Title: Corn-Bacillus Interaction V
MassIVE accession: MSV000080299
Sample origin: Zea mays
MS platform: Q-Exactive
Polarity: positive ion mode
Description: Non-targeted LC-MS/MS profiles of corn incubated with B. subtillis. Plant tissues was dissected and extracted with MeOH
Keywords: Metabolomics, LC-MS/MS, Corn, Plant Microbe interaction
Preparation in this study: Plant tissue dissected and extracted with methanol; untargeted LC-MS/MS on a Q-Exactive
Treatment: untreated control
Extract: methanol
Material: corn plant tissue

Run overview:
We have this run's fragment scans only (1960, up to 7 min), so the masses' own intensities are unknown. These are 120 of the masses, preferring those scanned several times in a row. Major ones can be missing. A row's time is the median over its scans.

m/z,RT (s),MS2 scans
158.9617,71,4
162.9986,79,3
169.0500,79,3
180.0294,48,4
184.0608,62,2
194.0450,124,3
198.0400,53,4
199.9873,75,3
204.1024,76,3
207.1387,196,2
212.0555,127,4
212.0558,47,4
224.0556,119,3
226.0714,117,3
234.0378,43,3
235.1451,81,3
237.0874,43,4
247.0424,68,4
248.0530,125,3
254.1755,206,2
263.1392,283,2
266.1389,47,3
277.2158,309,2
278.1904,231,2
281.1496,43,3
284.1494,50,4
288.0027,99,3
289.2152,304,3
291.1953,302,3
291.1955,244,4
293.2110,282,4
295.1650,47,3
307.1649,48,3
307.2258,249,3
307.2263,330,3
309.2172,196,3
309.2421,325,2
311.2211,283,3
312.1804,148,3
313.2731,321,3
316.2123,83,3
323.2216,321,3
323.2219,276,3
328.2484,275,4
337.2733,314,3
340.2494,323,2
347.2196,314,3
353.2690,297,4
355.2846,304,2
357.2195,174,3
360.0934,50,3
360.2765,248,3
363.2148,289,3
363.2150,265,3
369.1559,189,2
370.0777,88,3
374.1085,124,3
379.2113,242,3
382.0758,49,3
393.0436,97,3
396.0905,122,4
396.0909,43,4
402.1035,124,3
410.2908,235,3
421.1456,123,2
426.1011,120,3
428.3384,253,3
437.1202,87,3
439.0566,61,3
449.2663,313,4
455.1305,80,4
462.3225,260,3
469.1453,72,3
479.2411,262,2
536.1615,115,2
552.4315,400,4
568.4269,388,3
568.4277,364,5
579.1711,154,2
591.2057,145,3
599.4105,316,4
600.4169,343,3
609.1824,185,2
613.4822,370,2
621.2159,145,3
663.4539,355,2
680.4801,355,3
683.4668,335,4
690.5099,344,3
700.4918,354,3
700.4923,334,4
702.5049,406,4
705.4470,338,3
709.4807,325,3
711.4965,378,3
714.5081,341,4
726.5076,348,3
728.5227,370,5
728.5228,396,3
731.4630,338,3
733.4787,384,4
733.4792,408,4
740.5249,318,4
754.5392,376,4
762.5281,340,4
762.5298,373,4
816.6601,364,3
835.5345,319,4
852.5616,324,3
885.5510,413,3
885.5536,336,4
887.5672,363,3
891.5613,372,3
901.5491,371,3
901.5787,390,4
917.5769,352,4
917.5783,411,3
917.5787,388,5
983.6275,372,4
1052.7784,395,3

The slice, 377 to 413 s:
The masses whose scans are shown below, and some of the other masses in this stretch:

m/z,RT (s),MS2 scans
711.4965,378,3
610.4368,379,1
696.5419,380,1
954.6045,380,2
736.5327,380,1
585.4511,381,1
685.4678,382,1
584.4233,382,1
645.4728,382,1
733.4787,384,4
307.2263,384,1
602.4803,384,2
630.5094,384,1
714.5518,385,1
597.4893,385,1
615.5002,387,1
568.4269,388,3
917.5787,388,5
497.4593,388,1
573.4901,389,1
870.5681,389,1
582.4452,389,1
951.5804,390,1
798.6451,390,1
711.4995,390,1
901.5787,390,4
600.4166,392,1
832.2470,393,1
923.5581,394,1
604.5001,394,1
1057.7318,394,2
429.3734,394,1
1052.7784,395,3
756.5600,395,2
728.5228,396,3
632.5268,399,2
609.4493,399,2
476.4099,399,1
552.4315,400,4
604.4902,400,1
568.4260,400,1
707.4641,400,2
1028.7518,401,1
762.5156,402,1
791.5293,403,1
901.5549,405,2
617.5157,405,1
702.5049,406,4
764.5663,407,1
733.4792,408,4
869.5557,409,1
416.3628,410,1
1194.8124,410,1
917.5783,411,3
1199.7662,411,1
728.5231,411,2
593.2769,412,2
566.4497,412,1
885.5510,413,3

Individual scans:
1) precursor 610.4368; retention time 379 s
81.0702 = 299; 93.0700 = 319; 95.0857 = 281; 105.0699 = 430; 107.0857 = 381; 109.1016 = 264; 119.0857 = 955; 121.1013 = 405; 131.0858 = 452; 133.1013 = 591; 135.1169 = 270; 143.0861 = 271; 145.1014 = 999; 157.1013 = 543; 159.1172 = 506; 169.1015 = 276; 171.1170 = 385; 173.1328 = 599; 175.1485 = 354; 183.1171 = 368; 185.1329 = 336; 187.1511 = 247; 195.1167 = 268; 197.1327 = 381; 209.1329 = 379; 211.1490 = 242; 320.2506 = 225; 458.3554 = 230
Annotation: Small ions: 173.1328 C13H17+, 171.1170 C13H15+, 169.1015 C13H13+, 159.1172 C12H15+, 157.1013 C12H13+, 145.1014 C11H13+, 143.0861 C11H11+, 135.1169 C10H15+, 133.1013 C10H13+, 131.0858 C10H11+, 119.0857 C9H11+, 109.1016 C8H13+, 107.0857 C8H11+, 105.0699 C8H9+, 95.0857 C7H11+, 93.0700 C7H9+, 81.0702 C6H9+.

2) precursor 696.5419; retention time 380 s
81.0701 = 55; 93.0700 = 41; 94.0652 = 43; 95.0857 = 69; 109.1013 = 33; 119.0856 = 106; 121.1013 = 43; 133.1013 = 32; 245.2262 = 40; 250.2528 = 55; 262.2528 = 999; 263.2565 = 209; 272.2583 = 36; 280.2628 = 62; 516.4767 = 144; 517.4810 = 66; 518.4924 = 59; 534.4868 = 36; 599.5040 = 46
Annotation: Tentatively the lipid HexCer 34:3;O2 (C40H73NO8, [M+H]+). Confidence 0.55.
Fragment ions:
81.0701 C6H9+
93.0700 C7H9+
94.0652 C6H8N+
95.0857 C7H11+
119.0856 C9H11+
250.2528 C17H32N+
262.2528 C18H32N+
280.2628 C18H34NO+
516.4767 C34H62NO2+
518.4924 C34H64NO2+
599.5040 C39H67O4+

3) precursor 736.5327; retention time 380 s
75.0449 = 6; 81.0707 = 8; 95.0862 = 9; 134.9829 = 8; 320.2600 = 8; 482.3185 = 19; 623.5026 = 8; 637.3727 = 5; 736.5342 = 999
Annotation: Ion formula probably C40H75NNaO9+. Confidence 0.87. Class: Sphingolipids. This scan alone may not settle the call.
Fragment ions:
75.0449 C3H7O2+
81.0707 C6H9+
95.0862 C7H11+
320.2600 C20H34NO2+
736.5342 precursor

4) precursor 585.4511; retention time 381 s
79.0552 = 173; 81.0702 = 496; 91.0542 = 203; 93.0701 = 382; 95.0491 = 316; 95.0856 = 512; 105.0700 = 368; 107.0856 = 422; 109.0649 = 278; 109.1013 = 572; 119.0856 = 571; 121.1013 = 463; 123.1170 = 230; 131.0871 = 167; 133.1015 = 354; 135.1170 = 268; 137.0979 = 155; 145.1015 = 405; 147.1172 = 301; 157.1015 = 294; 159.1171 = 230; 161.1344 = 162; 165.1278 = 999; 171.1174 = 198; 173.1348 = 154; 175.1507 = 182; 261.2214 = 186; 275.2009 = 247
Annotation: Ion formula probably C37H61O5+.
Fragment ions:
79.0552 C6H7+
81.0702 C6H9+
91.0542 C7H7+
93.0701 C7H9+
95.0491 C6H7O+
95.0856 C7H11+
105.0700 C8H9+
107.0856 C8H11+
109.0649 C7H9O+
109.1013 C8H13+
119.0856 C9H11+
123.1170 C9H15+
133.1015 C10H13+
135.1170 C10H15+
145.1015 C11H13+
147.1172 C11H15+
157.1015 C12H13+
159.1171 C12H15+
165.1278 C11H17O+
171.1174 C13H15+
261.2214 C18H29O+
275.2009 C18H27O2+

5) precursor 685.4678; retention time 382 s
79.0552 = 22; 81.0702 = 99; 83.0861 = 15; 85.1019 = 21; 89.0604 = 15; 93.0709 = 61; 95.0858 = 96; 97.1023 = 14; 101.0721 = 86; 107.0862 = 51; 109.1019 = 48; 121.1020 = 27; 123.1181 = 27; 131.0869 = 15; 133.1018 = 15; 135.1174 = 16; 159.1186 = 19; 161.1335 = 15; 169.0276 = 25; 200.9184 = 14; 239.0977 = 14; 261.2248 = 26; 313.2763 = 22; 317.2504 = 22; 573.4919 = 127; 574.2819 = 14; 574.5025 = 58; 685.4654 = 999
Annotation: Ion formula probably C41H65O8+. Another ion of the same compound would help confirm this. Confidence 0.90.
Fragment ions:
79.0552 C6H7+
81.0702 C6H9+
83.0861 C6H11+
85.1019 C6H13+
93.0709 C7H9+
95.0858 C7H11+
107.0862 C8H11+
109.1019 C8H13+
133.1018 C10H13+
135.1174 C10H15+
161.1335 C12H17+
685.4654 precursor

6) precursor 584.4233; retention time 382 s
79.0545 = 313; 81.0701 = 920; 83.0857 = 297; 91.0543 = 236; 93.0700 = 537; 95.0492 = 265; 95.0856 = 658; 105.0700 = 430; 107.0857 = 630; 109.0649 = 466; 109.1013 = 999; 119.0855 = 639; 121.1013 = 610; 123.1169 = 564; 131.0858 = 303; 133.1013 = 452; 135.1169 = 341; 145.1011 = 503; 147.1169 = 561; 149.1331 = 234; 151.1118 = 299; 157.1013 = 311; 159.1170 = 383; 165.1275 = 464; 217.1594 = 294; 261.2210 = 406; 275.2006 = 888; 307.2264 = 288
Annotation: Small ions: 165.1275 C11H17O+, 159.1170 C12H15+, 157.1013 C12H13+, 149.1331 C11H17+, 147.1169 C11H15+, 145.1011 C11H13+, 135.1169 C10H15+, 133.1013 C10H13+, 131.0858 C10H11+, 123.1169 C9H15+, 119.0855 C9H11+, 109.1013 C8H13+, 109.0649 C7H9O+, 107.0857 C8H11+, 105.0700 C8H9+, 95.0856 C7H11+, 93.0700 C7H9+, 91.0543 C7H7+, 83.0857 C6H11+, 81.0701 C6H9+, 79.0545 C6H7+. Ranked ion formulas (unconfirmed): C36H59NO3P+, score 0.11.

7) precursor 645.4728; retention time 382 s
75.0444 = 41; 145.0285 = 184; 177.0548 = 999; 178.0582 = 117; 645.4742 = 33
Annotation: Ion formula probably C39H65O7+. Confidence 0.87.
Fragment ions:
75.0444 C3H7O2+
145.0285 C9H5O2+
177.0548 C10H9O3+
645.4742 precursor

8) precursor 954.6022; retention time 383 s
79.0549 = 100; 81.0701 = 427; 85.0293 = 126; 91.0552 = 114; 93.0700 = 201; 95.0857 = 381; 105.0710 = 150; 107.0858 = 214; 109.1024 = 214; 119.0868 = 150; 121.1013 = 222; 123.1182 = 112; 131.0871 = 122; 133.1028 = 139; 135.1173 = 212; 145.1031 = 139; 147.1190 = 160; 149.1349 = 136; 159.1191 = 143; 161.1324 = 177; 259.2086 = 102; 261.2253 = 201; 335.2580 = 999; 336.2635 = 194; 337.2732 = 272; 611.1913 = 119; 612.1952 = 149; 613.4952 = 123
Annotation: Ion formula probably C49H90NNaO13P+. Another ion of the same compound would help confirm this. Confidence 0.70.
Fragment ions:
79.0549 C6H7+
81.0701 C6H9+
85.0293 C4H5O2+
91.0552 C7H7+
93.0700 C7H9+
95.0857 C7H11+
105.0710 C8H9+
107.0858 C8H11+
135.1173 C10H15+
161.1324 C12H17+
335.2580 C21H35O3+

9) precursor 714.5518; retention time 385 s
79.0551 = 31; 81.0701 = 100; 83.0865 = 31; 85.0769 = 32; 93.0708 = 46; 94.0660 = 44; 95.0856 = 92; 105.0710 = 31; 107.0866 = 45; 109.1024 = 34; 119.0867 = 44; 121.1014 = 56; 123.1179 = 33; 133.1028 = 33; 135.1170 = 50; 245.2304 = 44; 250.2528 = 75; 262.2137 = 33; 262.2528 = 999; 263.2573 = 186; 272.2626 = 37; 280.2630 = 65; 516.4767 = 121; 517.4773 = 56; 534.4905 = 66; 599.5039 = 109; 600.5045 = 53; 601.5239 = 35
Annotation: Tentatively the lipid HexCer 34:2;O3 (C40H75NO9, [M+H]+). Confidence 0.59.
Fragment ions:
81.0701 C6H9+
93.0708 C7H9+
94.0660 C6H8N+
95.0856 C7H11+
135.1170 C10H15+
250.2528 C17H32N+
262.2528 C18H32N+
280.2630 C18H34NO+
516.4767 C34H62NO2+
534.4905 C34H64NO3+
599.5039 C39H67O4+

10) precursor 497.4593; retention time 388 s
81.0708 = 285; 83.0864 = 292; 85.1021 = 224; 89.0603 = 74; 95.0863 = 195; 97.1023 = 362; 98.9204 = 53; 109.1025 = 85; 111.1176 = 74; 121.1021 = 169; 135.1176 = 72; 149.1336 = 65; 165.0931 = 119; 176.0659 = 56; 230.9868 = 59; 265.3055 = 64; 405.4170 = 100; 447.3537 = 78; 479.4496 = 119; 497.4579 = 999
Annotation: Neutral losses: H2O to 479.4496. Small ions: 135.1176 C10H15+, 111.1176 C8H15+, 95.0863 C7H11+, 89.0603 C4H9O2+, 85.1021 C6H13+, 83.0864 C6H11+, 81.0708 C6H9+.

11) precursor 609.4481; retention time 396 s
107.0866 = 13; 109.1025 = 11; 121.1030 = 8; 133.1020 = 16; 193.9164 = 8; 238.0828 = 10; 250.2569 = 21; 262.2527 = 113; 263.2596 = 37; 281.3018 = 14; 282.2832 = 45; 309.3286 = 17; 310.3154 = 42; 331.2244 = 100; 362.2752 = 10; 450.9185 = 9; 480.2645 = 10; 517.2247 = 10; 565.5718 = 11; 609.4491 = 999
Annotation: Ion formula probably C37H62NaO5+. Another ion of the same compound would help confirm this.

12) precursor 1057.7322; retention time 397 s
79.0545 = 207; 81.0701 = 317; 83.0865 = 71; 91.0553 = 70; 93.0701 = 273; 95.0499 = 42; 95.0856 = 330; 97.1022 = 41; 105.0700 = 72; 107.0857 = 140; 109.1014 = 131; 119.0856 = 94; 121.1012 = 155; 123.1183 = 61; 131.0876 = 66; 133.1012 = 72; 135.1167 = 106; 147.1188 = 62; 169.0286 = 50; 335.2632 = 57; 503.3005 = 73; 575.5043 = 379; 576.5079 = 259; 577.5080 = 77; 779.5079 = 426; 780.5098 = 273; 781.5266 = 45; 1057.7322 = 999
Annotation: Small ions: 135.1167 C10H15+, 133.1012 C10H13+, 119.0856 C9H11+, 109.1014 C8H13+, 107.0857 C8H11+, 105.0700 C8H9+, 95.0856 C7H11+, 95.0499 C6H7O+, 93.0701 C7H9+, 81.0701 C6H9+, 79.0545 C6H7+.

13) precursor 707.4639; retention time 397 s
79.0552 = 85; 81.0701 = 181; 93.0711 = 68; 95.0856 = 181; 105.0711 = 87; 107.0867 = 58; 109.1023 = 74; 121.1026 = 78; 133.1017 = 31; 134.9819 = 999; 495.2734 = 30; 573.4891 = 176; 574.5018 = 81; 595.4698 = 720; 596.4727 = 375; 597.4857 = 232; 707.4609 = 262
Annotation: Ion formula probably C38H69NaO8P+. This scan alone may not settle the call. Confidence 0.77.
Fragment ions:
79.0552 C6H7+
81.0701 C6H9+
95.0856 C7H11+
134.9819 CH5NaO4P+
573.4891 C37H65O4+
597.4857 C37H66NaO4+
707.4609 precursor
Candidates for C38H69O8P [M+Na]+, with the chance of each:
CCC=CCC=CCC=CCCCCCCCC(=O)OC(COC(=O)CCCCCCCCCCCCCCC)COP(=O)(O)OC, p=12%
CCCC=CCC=CCCCCCCCC(=O)OC(COC(=O)CCCCCCCC=CCCCCCCCC)COP(=O)(O)OC, p=4%
CCC=CCC=CCC=CCCCCCCCCCC(=O)OC(COC(=O)CCCCCCCCCCCCC)COP(=O)(O)OC, p=4%
none of these, p=80%

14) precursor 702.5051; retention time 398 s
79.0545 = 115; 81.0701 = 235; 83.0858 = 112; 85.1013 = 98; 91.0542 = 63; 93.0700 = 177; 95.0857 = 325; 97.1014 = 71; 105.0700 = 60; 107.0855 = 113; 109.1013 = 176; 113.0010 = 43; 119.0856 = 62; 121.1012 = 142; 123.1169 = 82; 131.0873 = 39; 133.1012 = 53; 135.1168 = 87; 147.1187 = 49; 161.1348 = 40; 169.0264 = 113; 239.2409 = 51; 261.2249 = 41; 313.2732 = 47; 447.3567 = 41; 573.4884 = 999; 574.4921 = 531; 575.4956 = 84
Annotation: Ion formula probably C38H73NO8P+. Confidence 0.68.
Fragment ions:
79.0545 C6H7+
81.0701 C6H9+
83.0858 C6H11+
85.1013 C6H13+
91.0542 C7H7+
93.0700 C7H9+
95.0857 C7H11+
97.1014 C7H13+
105.0700 C8H9+
107.0855 C8H11+
109.1013 C8H13+
119.0856 C9H11+
123.1169 C9H15+
133.1012 C10H13+
135.1168 C10H15+
169.0264 C4H10O5P+
313.2732 C19H37O3+
573.4884 C37H65O4+
Candidates for C38H69O8P [M+NH4]+, with the chance of each:
CCC=CCC=CCC=CCCCCCCCC(=O)OC(COC(=O)CCCCCCCCCCCCCCC)COP(=O)(O)OC, p=13%
none of these, p=87%

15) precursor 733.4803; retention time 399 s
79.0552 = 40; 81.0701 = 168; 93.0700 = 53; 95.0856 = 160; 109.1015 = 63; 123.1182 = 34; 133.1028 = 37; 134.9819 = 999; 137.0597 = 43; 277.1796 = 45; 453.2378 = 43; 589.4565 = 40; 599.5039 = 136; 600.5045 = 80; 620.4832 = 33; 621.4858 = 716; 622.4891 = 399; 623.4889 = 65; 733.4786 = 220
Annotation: Tentatively CCCCCC=CCC=CCCCCCCCC(=O)OCC(COP(=O)(O)OC)OC(=O)CCCCCCCC=CCC=CCCCCC or a related isomer (C40H71O8P, [M+Na]+). This scan alone may not settle the call. Confidence 0.57.
Fragment ions:
81.0701 C6H9+
93.0700 C7H9+
95.0856 C7H11+
109.1015 C8H13+
134.9819 CH5NaO4P+
137.0597 C8H9O2+
277.1796 C17H25O3+
453.2378 C22H39NaO6P+
733.4786 precursor

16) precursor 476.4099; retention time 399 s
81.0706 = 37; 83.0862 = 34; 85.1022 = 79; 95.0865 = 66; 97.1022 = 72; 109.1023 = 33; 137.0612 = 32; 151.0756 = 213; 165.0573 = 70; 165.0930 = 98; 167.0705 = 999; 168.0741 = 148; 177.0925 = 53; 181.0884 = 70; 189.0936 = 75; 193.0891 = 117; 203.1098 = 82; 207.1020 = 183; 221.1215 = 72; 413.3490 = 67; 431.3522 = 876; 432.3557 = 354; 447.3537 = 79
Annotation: Ion formula probably C30H54NO3+. This spectrum alone may not be enough to confirm it. Confidence 0.58.
Fragment ions:
95.0865 C7H11+
97.1022 C7H13+
151.0756 C9H11O2+
167.0705 C9H11O3+
207.1020 C12H15O3+
431.3522 C28H47O3+ loss of C2H7N

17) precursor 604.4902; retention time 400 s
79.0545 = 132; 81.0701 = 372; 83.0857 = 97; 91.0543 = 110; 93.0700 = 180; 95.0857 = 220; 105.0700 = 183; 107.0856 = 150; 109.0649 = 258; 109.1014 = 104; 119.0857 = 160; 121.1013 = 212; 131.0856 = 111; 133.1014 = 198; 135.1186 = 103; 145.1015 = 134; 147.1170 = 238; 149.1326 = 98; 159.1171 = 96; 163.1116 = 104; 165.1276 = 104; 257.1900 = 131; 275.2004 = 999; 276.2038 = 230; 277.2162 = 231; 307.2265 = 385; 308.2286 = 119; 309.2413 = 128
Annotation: Small ions: 165.1276 C11H17O+, 159.1171 C12H15+, 149.1326 C11H17+, 147.1170 C11H15+, 145.1015 C11H13+, 133.1014 C10H13+, 131.0856 C10H11+, 119.0857 C9H11+, 109.1014 C8H13+, 109.0649 C7H9O+, 107.0856 C8H11+, 105.0700 C8H9+, 95.0857 C7H11+, 93.0700 C7H9+, 91.0543 C7H7+, 83.0857 C6H11+, 81.0701 C6H9+, 79.0545 C6H7+. Ranked ion formulas (unconfirmed): C32H66N3O7+, score 0.18.

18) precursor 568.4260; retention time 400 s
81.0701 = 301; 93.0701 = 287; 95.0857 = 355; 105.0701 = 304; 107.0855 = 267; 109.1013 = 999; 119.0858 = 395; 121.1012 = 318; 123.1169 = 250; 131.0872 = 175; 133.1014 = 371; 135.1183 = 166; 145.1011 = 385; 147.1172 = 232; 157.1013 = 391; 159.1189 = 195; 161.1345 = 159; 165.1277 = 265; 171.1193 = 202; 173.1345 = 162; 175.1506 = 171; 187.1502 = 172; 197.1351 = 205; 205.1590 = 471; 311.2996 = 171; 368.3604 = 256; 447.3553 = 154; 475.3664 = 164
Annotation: Small ions: 165.1277 C11H17O+, 157.1013 C12H13+, 147.1172 C11H15+, 145.1011 C11H13+, 133.1014 C10H13+, 123.1169 C9H15+, 119.0858 C9H11+, 109.1013 C8H13+, 107.0855 C8H11+, 105.0701 C8H9+, 95.0857 C7H11+, 93.0701 C7H9+, 81.0701 C6H9+.

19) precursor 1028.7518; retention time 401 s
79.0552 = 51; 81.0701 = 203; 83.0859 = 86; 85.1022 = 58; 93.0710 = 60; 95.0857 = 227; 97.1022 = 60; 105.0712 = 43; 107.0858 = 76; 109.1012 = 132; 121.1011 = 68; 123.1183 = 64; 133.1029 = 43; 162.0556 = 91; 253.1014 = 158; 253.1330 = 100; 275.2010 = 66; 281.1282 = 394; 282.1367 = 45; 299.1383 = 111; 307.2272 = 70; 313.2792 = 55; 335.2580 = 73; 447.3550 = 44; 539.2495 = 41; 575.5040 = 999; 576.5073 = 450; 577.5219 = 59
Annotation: Small ions: 109.1012 C8H13+, 107.0858 C8H11+, 95.0857 C7H11+, 83.0859 C6H11+, 81.0701 C6H9+.

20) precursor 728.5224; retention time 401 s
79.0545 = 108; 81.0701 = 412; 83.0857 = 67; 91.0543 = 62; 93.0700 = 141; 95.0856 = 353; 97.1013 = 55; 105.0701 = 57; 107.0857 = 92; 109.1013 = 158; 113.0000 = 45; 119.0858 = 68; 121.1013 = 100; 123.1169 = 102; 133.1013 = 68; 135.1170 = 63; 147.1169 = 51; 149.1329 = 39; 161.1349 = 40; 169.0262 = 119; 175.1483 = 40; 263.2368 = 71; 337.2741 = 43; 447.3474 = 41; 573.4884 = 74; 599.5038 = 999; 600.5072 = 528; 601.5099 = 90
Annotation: [M+NH4]+ of C40H71O8P; probably CCCCCC=CCC=CCCCCCCCC(=O)OCC(COP(=O)(O)OC)OC(=O)CCCCCCCC=CCC=CCCCCC or a near isomer. Confidence 0.72.
Fragment ions:
79.0545 C6H7+
81.0701 C6H9+
83.0857 C6H11+
91.0543 C7H7+
93.0700 C7H9+
95.0856 C7H11+
97.1013 C7H13+
105.0701 C8H9+
107.0857 C8H11+
109.1013 C8H13+
113.0000 CH6O4P+
119.0858 C9H11+
123.1169 C9H15+
133.1013 C10H13+
135.1170 C10H15+
147.1169 C11H15+
169.0262 C4H10O5P+
263.2368 C18H31O+
337.2741 C21H37O3+
447.3474 C28H47O4+
573.4884 C37H65O4+
599.5038 C39H67O4+

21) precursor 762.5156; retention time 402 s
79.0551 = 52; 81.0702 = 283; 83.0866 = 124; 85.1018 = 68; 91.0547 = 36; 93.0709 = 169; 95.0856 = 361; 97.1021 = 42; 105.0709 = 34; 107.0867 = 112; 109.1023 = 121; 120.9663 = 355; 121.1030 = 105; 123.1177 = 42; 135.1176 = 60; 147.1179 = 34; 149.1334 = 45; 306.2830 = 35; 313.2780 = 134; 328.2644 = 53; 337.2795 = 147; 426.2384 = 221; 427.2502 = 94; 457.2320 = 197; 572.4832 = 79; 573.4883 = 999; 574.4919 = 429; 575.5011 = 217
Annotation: Small ions: 135.1176 C10H15+, 95.0856 C7H11+, 85.1018 C6H13+, 81.0702 C6H9+, 79.0551 C6H7+.

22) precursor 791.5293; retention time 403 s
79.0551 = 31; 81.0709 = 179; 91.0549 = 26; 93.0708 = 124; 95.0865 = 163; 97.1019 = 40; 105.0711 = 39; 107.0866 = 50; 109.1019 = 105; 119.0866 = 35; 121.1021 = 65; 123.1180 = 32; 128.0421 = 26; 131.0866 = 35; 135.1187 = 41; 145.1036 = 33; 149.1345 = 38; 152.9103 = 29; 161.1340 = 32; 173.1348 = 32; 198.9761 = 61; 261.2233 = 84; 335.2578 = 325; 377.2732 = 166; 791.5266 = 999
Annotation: Small ions: 109.1019 C8H13+, 97.1019 C7H13+, 91.0549 C7H7+, 79.0551 C6H7+.

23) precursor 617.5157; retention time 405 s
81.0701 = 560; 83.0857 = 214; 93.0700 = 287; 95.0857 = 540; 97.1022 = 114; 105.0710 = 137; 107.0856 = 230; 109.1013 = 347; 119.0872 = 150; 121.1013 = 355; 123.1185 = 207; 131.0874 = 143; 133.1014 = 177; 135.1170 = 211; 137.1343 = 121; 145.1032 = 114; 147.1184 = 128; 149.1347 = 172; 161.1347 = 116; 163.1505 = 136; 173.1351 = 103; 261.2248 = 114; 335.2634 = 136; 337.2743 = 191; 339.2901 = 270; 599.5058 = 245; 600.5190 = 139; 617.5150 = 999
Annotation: Ion formula probably C39H69O5+. Confidence 0.70.
Fragment ions:
81.0701 C6H9+
83.0857 C6H11+
93.0700 C7H9+
95.0857 C7H11+
97.1022 C7H13+
107.0856 C8H11+
109.1013 C8H13+
133.1014 C10H13+
135.1170 C10H15+
337.2743 C21H37O3+
339.2901 C21H39O3+
599.5058 C39H67O4+ loss of H2O
617.5150 precursor

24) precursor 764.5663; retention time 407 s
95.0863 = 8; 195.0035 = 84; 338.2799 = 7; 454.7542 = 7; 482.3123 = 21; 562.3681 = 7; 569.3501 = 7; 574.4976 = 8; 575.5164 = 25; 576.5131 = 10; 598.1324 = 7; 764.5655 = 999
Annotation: Ion formula probably C42H79NNaO9+. This scan alone may not settle the call.

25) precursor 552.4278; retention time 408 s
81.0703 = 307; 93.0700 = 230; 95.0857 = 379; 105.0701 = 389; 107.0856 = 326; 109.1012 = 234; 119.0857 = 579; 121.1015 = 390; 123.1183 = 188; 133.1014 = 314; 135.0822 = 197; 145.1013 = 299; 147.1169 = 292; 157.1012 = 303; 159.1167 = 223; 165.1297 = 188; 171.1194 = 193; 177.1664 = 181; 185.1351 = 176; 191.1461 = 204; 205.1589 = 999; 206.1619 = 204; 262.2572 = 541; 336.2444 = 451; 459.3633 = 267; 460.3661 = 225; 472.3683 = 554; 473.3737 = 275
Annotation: Small ions: 159.1167 C12H15+, 157.1012 C12H13+, 147.1169 C11H15+, 145.1013 C11H13+, 133.1014 C10H13+, 119.0857 C9H11+, 109.1012 C8H13+, 107.0856 C8H11+, 105.0701 C8H9+, 95.0857 C7H11+, 93.0700 C7H9+, 81.0703 C6H9+.

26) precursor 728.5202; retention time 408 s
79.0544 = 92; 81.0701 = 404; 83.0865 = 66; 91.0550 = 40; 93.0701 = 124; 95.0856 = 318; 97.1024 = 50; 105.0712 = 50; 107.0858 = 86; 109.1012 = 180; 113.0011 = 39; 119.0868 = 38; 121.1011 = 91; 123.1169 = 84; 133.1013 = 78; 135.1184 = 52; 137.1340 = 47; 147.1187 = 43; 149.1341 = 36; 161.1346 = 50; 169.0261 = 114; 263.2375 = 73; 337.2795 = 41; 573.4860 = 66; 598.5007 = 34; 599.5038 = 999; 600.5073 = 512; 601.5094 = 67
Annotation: Appears at about the same time as scan 15, and the two masses fit one molecule, C40H71O8P, as [M+Na]+ there and [M+NH4]+ here. [M+NH4]+ of C40H71O8P; probably CCCCCC=CCC=CCCCCCCCC(=O)OCC(COP(=O)(O)OC)OC(=O)CCCCCCCC=CCC=CCCCCC or a near isomer. Confidence 0.72.
Fragment ions:
79.0544 C6H7+
81.0701 C6H9+
83.0865 C6H11+
91.0550 C7H7+
93.0701 C7H9+
95.0856 C7H11+
107.0858 C8H11+
109.1012 C8H13+
123.1169 C9H15+
133.1013 C10H13+
169.0261 C4H10O5P+
263.2375 C18H31O+
573.4860 C37H65O4+
599.5038 C39H67O4+

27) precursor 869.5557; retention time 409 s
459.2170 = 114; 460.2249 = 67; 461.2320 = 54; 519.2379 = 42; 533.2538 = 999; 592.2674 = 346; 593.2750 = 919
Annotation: Ion formula probably C55H73N4O5+. Confidence 0.51.
Fragment ions:
519.2379 C32H31N4O3+
533.2538 C33H33N4O3+
592.2674 C35H36N4O5+•
593.2750 C35H37N4O5+
Candidates for C55H72N4O5 [M+H]+, with the chance of each:
C=Cc1c(C)c2cc3nc(c4c5[nH]c(cc6nc(cc1[nH]2)C(C)=C6CC)c(C)c5C(=O)C4C(=O)OC)C(CCC(=O)OCC=C(C)CCC=C(C)CCCC(C)CCCC(C)C)C3C (in silico), p=13%
none of these, p=87%

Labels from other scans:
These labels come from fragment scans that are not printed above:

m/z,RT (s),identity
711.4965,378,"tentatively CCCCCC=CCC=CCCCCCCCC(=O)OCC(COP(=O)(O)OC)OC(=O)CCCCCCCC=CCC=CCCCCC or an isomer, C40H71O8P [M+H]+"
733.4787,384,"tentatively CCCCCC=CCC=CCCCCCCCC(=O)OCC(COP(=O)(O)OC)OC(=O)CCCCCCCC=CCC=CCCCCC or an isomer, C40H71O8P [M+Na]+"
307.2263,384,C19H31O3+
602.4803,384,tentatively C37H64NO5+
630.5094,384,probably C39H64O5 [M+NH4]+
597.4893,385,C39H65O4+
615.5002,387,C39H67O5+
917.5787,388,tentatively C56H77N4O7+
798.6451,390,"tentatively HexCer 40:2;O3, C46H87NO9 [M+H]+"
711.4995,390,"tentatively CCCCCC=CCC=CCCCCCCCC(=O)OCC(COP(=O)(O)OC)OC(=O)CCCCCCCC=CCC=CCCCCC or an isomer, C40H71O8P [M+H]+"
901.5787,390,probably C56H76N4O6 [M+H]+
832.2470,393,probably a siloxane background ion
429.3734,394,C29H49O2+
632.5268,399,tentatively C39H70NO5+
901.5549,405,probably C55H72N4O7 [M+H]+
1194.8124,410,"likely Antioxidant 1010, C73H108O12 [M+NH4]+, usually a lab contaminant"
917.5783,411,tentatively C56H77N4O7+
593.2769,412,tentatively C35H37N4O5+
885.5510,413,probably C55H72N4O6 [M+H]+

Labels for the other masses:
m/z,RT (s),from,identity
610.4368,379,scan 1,unlabelled
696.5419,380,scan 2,"tentatively HexCer 34:3;O2, C40H73NO8 [M+H]+"
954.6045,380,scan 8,tentatively C49H90NNaO13P+
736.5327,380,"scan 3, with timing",probably [M+Na]+ of the molecule that gives 714.5518 (tentatively HexCer 34:2;O3)
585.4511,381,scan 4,tentatively C37H61O5+
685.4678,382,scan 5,tentatively C41H65O8+
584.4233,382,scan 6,unlabelled
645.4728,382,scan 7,tentatively C39H65O7+
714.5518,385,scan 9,"tentatively HexCer 34:2;O3, C40H75NO9 [M+H]+"
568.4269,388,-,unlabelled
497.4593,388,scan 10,unlabelled
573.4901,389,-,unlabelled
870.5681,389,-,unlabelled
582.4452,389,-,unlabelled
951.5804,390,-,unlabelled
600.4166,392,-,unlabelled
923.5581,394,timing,probably [M+Na]+ of the molecule that gives 901.5787 (C56H76N4O6)
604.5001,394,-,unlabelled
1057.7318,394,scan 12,unlabelled
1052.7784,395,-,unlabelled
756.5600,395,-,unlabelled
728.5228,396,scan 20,"likely CCCCCC=CCC=CCCCCCCCC(=O)OCC(COP(=O)(O)OC)OC(=O)CCCCCCCC=CCC=CCCCCC or an isomer, C40H71O8P [M+NH4]+"
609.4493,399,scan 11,tentatively C37H62NaO5+
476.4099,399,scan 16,tentatively C30H54NO3+
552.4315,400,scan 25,unlabelled
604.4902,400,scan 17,unlabelled
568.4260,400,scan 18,unlabelled
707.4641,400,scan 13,tentatively C38H69NaO8P+
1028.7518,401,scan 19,unlabelled
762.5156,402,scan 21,unlabelled
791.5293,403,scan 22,unlabelled
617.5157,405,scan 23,tentatively C39H69O5+
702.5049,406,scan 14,tentatively C38H73NO8P+
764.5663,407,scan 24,tentatively C42H79NNaO9+
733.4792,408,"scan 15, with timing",probably [M+Na]+ of the molecule that gives 728.5231 (C40H71O8P)
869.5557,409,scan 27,tentatively C55H73N4O5+
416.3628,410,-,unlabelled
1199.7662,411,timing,"probably [M+Na]+ of the molecule that gives 1194.8124 (likely Antioxidant 1010), usually a lab contaminant"
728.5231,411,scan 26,"likely CCCCCC=CCC=CCCCCCCCC(=O)OCC(COP(=O)(O)OC)OC(=O)CCCCCCCC=CCC=CCCCCC or an isomer, C40H71O8P [M+NH4]+"
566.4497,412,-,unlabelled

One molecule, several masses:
- At 385 s, 2 masses probably come from one molecule, tentatively HexCer 34:2;O3 (C40H75NO9): 714.5518 [M+H]+ and 736.5327 [M+Na]+.
- At 390 s, 2 masses probably come from one molecule, C56H76N4O6: 901.5787 [M+H]+ and 923.5581 [M+Na]+.
- At 410 s, 2 masses probably come from one molecule, likely Antioxidant 1010 (C73H108O12), usually a lab contaminant: 1194.8124 [M+NH4]+ and 1199.7662 [M+Na]+.
- At 411 s, 2 masses probably come from one molecule, likely CCCCCC=CCC=CCCCCCCCC(=O)OCC(COP(=O)(O)OC)OC(=O)CCCCCCCC=CCC=CCCCCC or an isomer (C40H71O8P): 728.5231 [M+NH4]+ and 733.4792 [M+Na]+.